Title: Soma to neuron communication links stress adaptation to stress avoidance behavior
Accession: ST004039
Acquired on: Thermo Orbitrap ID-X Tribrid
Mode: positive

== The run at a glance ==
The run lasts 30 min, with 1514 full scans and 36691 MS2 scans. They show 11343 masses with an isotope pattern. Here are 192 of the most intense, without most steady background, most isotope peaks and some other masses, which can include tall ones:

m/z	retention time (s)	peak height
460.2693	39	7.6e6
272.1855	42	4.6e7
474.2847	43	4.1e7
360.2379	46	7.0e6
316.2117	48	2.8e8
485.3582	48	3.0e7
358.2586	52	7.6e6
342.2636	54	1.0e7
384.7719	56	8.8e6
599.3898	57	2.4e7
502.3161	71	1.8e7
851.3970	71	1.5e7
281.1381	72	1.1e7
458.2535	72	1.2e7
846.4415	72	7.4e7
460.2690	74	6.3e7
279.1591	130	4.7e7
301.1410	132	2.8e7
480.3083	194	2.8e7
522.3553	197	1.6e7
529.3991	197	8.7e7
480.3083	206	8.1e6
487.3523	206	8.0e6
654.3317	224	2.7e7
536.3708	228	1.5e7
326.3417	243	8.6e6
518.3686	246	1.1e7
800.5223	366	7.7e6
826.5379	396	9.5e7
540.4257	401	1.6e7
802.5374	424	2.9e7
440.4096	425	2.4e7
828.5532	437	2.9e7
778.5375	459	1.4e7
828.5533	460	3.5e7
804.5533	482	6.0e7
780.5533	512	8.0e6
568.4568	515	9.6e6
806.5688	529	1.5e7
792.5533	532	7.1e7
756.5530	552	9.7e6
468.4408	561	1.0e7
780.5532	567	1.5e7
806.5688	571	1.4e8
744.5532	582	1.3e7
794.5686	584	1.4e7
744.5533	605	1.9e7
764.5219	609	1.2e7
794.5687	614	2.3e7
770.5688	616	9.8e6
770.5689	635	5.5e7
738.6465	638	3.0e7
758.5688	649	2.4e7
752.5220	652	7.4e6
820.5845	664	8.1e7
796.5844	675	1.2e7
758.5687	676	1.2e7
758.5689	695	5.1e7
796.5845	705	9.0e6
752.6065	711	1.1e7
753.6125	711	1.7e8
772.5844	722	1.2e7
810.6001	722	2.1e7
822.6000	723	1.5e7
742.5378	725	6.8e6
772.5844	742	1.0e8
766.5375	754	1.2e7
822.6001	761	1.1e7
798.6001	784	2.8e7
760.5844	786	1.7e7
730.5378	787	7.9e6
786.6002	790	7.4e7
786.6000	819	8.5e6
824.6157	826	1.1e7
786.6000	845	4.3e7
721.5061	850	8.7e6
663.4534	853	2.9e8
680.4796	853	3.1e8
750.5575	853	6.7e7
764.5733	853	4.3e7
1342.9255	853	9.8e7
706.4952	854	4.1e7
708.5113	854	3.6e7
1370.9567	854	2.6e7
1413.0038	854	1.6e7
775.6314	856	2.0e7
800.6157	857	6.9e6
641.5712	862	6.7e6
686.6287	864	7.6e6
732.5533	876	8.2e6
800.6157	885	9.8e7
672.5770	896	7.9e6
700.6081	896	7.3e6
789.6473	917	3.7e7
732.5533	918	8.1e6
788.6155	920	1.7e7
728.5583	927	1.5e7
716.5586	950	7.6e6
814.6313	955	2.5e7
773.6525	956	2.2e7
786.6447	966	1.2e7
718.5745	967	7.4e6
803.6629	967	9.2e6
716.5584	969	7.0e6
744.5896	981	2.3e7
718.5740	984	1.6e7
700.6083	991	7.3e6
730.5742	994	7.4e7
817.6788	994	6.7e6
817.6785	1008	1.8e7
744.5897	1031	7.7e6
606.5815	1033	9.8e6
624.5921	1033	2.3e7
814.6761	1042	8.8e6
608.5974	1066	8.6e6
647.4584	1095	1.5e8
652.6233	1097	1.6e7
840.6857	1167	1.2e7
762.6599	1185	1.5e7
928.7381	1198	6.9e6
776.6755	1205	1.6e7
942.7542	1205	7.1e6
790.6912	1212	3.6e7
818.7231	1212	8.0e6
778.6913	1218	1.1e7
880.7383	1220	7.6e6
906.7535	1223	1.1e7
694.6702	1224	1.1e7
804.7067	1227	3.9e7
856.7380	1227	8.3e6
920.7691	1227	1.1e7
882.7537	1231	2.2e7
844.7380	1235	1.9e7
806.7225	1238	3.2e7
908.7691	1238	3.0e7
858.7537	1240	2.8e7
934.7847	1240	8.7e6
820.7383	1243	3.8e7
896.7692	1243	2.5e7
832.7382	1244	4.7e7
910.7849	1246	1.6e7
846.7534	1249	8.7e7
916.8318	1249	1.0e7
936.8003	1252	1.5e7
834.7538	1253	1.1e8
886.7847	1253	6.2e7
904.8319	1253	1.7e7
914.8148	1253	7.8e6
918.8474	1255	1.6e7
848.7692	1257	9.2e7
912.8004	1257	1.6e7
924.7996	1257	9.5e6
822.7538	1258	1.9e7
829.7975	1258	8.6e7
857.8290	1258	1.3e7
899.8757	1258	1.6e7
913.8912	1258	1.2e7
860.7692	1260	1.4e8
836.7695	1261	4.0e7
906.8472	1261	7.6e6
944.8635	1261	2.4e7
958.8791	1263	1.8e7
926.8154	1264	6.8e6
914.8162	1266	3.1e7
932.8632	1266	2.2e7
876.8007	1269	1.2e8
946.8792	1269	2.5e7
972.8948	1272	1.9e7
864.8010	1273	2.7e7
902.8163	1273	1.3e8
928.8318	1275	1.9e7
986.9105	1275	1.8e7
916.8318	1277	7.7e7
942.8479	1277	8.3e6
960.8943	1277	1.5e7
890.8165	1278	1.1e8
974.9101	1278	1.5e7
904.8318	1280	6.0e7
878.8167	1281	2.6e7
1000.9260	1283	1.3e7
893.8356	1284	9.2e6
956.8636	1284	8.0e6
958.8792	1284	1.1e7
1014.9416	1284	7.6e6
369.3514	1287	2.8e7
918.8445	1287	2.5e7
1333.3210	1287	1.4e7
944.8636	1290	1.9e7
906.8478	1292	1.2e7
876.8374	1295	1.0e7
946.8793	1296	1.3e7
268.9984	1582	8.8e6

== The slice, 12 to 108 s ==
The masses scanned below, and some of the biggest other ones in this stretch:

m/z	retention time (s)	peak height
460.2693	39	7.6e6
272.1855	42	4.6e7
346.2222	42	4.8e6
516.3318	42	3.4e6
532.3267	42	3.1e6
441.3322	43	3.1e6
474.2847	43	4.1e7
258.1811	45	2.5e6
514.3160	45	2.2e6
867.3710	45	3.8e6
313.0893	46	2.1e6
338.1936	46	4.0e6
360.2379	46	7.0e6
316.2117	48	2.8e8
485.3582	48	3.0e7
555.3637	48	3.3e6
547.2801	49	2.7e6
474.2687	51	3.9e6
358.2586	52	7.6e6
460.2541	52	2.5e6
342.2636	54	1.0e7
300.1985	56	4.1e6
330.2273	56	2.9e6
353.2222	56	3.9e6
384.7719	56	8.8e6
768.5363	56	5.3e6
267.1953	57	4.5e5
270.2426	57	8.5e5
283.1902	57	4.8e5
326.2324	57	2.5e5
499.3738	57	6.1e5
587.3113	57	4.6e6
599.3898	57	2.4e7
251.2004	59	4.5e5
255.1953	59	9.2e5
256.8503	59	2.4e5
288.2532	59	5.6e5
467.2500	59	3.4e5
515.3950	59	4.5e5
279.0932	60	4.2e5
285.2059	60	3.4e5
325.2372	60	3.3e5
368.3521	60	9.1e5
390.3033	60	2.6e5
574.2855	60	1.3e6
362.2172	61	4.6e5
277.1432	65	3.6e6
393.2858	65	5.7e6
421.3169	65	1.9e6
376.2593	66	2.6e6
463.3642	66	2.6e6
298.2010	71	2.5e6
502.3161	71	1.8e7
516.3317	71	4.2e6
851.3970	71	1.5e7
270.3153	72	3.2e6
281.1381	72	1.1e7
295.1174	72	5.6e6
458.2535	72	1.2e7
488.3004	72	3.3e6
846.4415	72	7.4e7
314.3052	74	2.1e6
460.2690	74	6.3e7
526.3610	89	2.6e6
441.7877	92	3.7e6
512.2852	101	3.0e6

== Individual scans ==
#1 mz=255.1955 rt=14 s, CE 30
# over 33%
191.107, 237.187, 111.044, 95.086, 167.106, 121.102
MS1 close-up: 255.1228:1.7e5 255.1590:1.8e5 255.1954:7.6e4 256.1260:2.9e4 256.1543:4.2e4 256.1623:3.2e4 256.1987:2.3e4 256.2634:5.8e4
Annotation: Tentative composition C15H27O3+. The spectrum may be mixed.
Fragment ions: m/z 95.086 C7H11+; m/z 111.044 C6H7O2+; m/z 121.102 C9H13+; m/z 167.106 C10H15O2+
Ranked candidates for C15H26O3 [M+H]+: 4-[(2R)-2-hydroxydecyl]-2-methyl-2H-furan-5-one, CCCCCCCCC(O)CC1=CC(C)OC1=O, p=0.08; kutdtriol, C=C1CCCC2(C)CCC(C(C)(O)CO)CC12O, p=0.05; not listed, p=0.87

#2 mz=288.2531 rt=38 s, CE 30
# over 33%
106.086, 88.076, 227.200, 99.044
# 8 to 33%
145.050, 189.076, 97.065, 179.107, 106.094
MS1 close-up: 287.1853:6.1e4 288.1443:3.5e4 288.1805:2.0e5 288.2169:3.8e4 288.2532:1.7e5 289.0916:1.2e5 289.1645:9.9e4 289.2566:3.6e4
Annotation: [M+H]+ of C16H33NO3: Lauryl diethanolamide, CCCCCCCCCCCC(=O)N(CCO)CCO, or an isomer much like it. Class: Fatty Acyls.
Fragment ions: m/z 88.076 C4H10NO+; m/z 97.065 C6H9O+; m/z 99.044 C5H7O2+; m/z 106.086 C4H12NO2+; m/z 227.200 C14H27O2+
Ranked candidates for C16H33NO3 [M+H]+: Lauryl diethanolamide, CCCCCCCCCCCC(=O)N(CCO)CCO, p=0.15; not listed, p=0.85

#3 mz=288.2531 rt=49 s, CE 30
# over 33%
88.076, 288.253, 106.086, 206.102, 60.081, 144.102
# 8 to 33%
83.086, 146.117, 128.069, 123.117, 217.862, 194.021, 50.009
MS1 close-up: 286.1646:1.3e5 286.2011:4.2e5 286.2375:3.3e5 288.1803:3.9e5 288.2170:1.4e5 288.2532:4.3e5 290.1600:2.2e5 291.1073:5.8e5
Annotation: Ion C16H34NO3+, likely [M+H]+ of C16H33NO3; structure open. The spectrum may be mixed.
Fragment ions: m/z 60.081 C3H10N+; m/z 83.086 C6H11+; m/z 88.076 C4H10NO+; m/z 106.086 C4H12NO2+; m/z 123.117 C9H15+; m/z 144.102 C7H14NO2+; m/z 146.117 C7H16NO2+; m/z 288.253 C16H34NO3+ (precursor)
Ranked candidates for C16H33NO3 [M+H]+: Lauryl diethanolamide, CCCCCCCCCCCC(=O)N(CCO)CCO, p=0.28; N-[2-(2-hydroxyethoxy)ethyl]dodecanamide, CCCCCCCCCCCC(=O)NCCOCCO, p=0.05; not listed, p=0.67

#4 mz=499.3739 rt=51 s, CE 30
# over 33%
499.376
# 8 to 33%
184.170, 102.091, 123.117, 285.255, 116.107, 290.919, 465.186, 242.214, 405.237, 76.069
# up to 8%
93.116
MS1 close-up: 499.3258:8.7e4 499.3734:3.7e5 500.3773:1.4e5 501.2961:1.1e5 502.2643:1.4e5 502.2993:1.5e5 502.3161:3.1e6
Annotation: Tentative composition C27H51N2O6+. This scan alone may not settle the call.
Fragment ions: m/z 102.091 C5H12NO+; m/z 116.107 C6H14NO+; m/z 123.117 C9H15+; m/z 184.170 C11H22NO+; m/z 499.376 C27H51N2O6+ (precursor)

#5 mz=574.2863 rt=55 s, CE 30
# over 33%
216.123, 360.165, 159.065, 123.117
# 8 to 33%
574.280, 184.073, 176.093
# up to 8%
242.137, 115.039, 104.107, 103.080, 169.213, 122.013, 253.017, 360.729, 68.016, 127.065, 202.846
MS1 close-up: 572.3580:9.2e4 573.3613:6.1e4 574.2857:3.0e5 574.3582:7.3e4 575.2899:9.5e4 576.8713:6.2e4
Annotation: Tentative composition C27H44NO12+. This scan alone may not settle the call.
Fragment ions: m/z 104.107 C5H14NO+; m/z 115.039 C5H7O3+; m/z 123.117 C9H15+; m/z 159.065 C7H11O4+; m/z 216.123 C10H18NO4+; m/z 242.137 C12H20NO4+; m/z 360.165 C16H26NO8+; m/z 574.280 C27H44NO12+ (precursor)

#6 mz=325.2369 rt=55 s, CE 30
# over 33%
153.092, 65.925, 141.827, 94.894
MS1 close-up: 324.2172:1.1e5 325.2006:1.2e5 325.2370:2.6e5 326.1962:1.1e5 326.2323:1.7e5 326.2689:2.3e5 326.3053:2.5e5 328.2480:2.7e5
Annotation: Tentative composition C19H33O4+. This scan alone may not settle the call. Some main peaks are unassigned, so the spectrum may be mixed.

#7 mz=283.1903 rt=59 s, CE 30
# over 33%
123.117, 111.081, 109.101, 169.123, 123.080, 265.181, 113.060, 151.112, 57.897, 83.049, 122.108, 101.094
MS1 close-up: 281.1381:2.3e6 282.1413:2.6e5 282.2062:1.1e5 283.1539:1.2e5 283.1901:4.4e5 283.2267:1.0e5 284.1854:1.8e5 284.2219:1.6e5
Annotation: Ion formula C16H27O4+; adduct and structure open.
Fragment ions: m/z 83.049 C5H7O+; m/z 109.101 C8H13+; m/z 111.081 C7H11O+; m/z 113.060 C6H9O2+; m/z 123.080 C8H11O+; m/z 123.117 C9H15+; m/z 151.112 C10H15O+; m/z 169.123 C10H17O2+

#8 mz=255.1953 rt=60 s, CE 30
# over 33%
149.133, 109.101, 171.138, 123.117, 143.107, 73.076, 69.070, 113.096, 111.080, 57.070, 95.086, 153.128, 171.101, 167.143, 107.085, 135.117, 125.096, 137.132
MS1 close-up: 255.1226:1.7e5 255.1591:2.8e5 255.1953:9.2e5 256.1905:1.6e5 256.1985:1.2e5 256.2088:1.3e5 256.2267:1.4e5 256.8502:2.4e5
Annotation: Ion formula C15H27O3+; adduct and structure open.
Fragment ions: m/z 57.070 C4H9+; m/z 69.070 C5H9+; m/z 95.086 C7H11+; m/z 107.085 C8H11+; m/z 109.101 C8H13+; m/z 111.080 C7H11O+; m/z 113.096 C7H13O+; m/z 123.117 C9H15+; m/z 125.096 C8H13O+; m/z 135.117 C10H15+; m/z 137.132 C10H17+; m/z 143.107 C8H15O2+; m/z 149.133 C11H17+; m/z 153.128 C10H17O+; m/z 167.143 C11H19O+; m/z 171.101 C9H15O3+; m/z 171.138 C10H19O2+

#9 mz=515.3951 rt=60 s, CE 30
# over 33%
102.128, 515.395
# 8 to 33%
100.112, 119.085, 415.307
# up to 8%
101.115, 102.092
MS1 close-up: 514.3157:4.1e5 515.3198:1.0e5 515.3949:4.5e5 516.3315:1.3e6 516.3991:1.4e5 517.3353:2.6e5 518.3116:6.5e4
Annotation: Candidate ion formulas, none certain: C30H51N4O3+, score 0.61. The first would be C30H50N4O3 as [M+H]+. Assuming C30H51N4O3+: assigned ions: 119.085 C9H11+, 102.128 C6H16N+, 102.092 C5H12NO+, 100.112 C6H14N+. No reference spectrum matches.

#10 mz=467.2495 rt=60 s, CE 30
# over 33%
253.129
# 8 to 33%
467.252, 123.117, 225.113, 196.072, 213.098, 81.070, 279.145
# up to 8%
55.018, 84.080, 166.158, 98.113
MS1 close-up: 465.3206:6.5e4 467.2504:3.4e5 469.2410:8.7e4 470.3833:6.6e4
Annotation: Small ions: 166.158 C11H20N+, 123.117 C9H15+, 84.080 C5H10N+, 81.070 C6H9+, 55.018 C3H3O+. Candidate ion formulas, none certain: C22H35N4O7+, score 0.24. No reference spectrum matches.

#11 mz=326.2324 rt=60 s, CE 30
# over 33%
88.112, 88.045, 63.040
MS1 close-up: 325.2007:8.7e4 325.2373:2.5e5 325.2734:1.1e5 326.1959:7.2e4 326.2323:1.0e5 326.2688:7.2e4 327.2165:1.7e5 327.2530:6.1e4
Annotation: Ion formula C18H32NO4+; adduct and structure open. The spectrum may be mixed.

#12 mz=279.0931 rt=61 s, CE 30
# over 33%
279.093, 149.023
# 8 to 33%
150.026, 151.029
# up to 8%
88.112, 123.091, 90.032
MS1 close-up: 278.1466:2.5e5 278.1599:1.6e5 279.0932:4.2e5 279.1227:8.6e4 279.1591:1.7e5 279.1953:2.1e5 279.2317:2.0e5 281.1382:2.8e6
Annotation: Small ions: 123.091 C7H11N2+. Formula: undetermined. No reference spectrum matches. The spectrum may be mixed.

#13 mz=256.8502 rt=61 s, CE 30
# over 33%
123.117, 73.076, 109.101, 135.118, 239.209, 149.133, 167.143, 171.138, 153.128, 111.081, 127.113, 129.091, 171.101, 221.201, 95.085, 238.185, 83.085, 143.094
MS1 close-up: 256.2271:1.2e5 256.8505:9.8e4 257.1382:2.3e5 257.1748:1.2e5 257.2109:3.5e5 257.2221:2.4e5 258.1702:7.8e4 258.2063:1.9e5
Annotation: Formula: undetermined. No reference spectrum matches. The spectrum may be mixed.

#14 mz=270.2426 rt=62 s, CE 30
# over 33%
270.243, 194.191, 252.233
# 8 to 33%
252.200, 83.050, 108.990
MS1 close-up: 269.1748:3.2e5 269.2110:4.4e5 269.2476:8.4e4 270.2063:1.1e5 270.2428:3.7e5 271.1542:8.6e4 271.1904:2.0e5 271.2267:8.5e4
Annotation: Ion formula C16H32NO2+; adduct and structure open.
Fragment ions: m/z 83.050 C5H7O+; m/z 194.191 C13H24N+; m/z 252.233 C16H30NO+; m/z 270.243 C16H32NO2+ (precursor)

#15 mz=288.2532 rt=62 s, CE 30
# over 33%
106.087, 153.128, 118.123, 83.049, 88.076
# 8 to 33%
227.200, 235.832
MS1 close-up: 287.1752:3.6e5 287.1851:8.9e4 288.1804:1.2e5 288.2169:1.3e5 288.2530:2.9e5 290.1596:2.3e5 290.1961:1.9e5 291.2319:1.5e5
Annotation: Ion formula C16H34NO3+; adduct and structure open.
Fragment ions: m/z 83.049 C5H7O+; m/z 153.128 C10H17O+; m/z 227.200 C14H27O2+

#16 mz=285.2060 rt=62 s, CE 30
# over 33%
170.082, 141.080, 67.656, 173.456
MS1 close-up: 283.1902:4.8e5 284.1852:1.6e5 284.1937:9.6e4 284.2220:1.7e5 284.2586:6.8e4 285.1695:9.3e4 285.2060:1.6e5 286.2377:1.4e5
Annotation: Tentative composition C16H29O4+. This scan alone may not settle the call. Some main peaks are unassigned, so the spectrum may be mixed.

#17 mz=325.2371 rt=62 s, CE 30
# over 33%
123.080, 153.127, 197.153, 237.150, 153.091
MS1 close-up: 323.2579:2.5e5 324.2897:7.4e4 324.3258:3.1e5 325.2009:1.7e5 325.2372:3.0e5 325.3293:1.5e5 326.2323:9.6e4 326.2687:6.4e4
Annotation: Tentative composition C19H33O4+. This ion alone may not settle the call. The spectrum may be mixed.
Fragment ions: m/z 123.080 C8H11O+; m/z 153.091 C9H13O2+; m/z 153.127 C10H17O+; m/z 197.153 C12H21O2+

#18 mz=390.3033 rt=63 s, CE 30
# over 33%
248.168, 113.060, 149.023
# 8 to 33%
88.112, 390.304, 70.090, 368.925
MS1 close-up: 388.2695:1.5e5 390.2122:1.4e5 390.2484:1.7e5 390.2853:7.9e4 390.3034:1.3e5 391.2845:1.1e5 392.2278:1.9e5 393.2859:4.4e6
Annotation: Small ions: 113.060 C6H9O2+, 88.112 C5H14N+. Formula: undetermined. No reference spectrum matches. The spectrum may be mixed.

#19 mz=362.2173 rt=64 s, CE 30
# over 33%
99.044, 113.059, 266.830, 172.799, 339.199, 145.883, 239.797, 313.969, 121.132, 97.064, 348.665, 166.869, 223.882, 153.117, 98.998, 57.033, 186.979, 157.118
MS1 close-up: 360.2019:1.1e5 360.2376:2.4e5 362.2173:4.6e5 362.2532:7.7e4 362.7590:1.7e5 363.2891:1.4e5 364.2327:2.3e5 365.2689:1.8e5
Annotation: Ion formula C17H32NO7+; adduct and structure open. This scan alone may not settle the call. Some main peaks are unassigned, so the spectrum may be mixed.

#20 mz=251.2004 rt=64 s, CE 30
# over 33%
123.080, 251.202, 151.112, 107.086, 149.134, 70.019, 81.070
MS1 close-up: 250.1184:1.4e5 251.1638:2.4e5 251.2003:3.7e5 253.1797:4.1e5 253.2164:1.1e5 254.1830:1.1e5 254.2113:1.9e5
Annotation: Ion formula C16H27O2+; adduct and structure open.
Fragment ions: m/z 81.070 C6H9+; m/z 107.086 C8H11+; m/z 123.080 C8H11O+; m/z 151.112 C10H15O+; m/z 251.202 C16H27O2+ (precursor)
Ranked candidates for C16H26O2 [M+H]+: CC1=CC(C)C2(COC3(CCCC3)OC2)C(C)C1, p=0.13; C=C(C)C1CC=C(C)C2(C1)OCC(C)(C)C(C)O2, p=0.11; CC1=CC(C)C(C)(C2OC(C)CC(C)(C)O2)C=C1 (in silico), p=0.03; not listed, p=0.73

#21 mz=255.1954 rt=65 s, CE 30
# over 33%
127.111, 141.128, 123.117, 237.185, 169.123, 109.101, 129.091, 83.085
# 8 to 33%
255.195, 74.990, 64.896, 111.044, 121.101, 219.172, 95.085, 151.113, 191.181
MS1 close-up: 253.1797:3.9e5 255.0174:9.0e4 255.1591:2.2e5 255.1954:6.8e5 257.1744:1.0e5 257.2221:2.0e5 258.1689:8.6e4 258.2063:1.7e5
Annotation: Ion formula C15H27O3+; adduct and structure open.
Fragment ions: m/z 83.085 C6H11+; m/z 95.085 C7H11+; m/z 109.101 C8H13+; m/z 111.044 C6H7O2+; m/z 121.101 C9H13+; m/z 123.117 C9H15+; m/z 127.111 C8H15O+; m/z 129.091 C7H13O2+; m/z 141.128 C9H17O+; m/z 237.185 C15H25O2+; m/z 255.195 C15H27O3+ (precursor)

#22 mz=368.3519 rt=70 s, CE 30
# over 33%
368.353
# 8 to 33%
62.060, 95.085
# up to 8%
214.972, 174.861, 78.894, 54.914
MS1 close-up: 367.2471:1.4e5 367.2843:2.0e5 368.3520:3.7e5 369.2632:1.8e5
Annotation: Fragments are those of a N-acylethanolamine. Mass fits NAE 21:1, C23H45NO2, as [M+H]+. The chain is known only by its carbons and double bonds.
Fragment ions: m/z 62.060 C2H8NO+; m/z 95.085 C7H11+; m/z 368.353 C23H46NO2+ (precursor)

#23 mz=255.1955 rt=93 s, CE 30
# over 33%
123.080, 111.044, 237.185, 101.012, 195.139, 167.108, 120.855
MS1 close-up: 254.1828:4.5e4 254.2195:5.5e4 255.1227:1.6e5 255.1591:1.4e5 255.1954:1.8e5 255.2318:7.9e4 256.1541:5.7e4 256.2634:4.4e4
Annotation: Ion formula C15H27O3+; adduct and structure open.
Fragment ions: m/z 111.044 C6H7O2+; m/z 123.080 C8H11O+; m/z 237.185 C15H25O2+

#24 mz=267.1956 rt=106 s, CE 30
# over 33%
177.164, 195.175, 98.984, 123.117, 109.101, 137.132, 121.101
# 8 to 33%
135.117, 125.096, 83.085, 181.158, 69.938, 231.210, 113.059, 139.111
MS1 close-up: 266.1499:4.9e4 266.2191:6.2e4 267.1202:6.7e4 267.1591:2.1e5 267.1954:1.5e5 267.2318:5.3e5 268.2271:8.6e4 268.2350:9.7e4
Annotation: Ion formula C16H27O3+; adduct and structure open.
Fragment ions: m/z 83.085 C6H11+; m/z 109.101 C8H13+; m/z 113.059 C6H9O2+; m/z 121.101 C9H13+; m/z 123.117 C9H15+; m/z 125.096 C8H13O+; m/z 135.117 C10H15+; m/z 137.132 C10H17+; m/z 139.111 C9H15O+; m/z 177.164 C13H21+; m/z 181.158 C12H21O+; m/z 195.175 C13H23O+

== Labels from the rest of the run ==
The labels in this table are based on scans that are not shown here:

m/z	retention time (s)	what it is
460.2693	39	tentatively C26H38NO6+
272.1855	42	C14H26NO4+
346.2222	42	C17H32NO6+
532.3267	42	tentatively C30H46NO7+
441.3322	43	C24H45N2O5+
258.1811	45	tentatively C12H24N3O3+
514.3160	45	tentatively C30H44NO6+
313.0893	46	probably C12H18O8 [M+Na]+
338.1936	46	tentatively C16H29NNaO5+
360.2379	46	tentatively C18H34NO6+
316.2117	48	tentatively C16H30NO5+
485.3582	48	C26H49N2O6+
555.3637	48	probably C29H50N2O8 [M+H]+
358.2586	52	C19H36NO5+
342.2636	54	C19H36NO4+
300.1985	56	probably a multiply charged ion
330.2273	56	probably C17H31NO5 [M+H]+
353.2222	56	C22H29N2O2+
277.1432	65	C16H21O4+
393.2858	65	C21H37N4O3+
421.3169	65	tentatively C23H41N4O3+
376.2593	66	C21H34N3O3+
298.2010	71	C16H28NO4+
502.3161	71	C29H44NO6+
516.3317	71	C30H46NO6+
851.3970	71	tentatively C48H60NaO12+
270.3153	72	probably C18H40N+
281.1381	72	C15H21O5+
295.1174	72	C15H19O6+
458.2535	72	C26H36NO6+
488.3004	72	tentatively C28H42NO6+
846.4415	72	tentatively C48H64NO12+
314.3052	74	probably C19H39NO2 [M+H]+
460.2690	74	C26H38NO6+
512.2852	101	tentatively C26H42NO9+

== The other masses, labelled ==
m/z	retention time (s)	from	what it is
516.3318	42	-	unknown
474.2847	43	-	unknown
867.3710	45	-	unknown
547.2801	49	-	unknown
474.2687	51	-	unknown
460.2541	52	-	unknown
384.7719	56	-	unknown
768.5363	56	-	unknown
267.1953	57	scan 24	C16H27O3+
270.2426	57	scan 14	C16H32NO2+
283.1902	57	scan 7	C16H27O4+
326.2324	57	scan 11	probably C18H32NO4+ (the spectrum may be mixed)
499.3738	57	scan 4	tentatively C27H51N2O6+
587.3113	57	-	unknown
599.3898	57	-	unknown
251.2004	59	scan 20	C16H27O2+
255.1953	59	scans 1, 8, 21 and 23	tentatively C15H27O3+ (the spectrum may be mixed)
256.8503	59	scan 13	unknown
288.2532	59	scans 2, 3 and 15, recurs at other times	Lauryl diethanolamide or an isomer, C16H33NO3 [M+H]+, usually a lab contaminant (perhaps background, or a peak's tail)
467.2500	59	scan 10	unknown
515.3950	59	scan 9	unknown
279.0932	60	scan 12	unknown
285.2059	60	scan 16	tentatively C16H29O4+ (the spectrum may be mixed)
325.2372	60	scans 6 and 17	tentatively C19H33O4+ (the spectrum may be mixed)
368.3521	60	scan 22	NAE 21:1, C23H45NO2 [M+H]+
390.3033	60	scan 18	unknown
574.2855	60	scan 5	tentatively C27H44NO12+
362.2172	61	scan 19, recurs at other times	probably C17H32NO7+ (the spectrum may be mixed) (perhaps background, or a peak's tail)
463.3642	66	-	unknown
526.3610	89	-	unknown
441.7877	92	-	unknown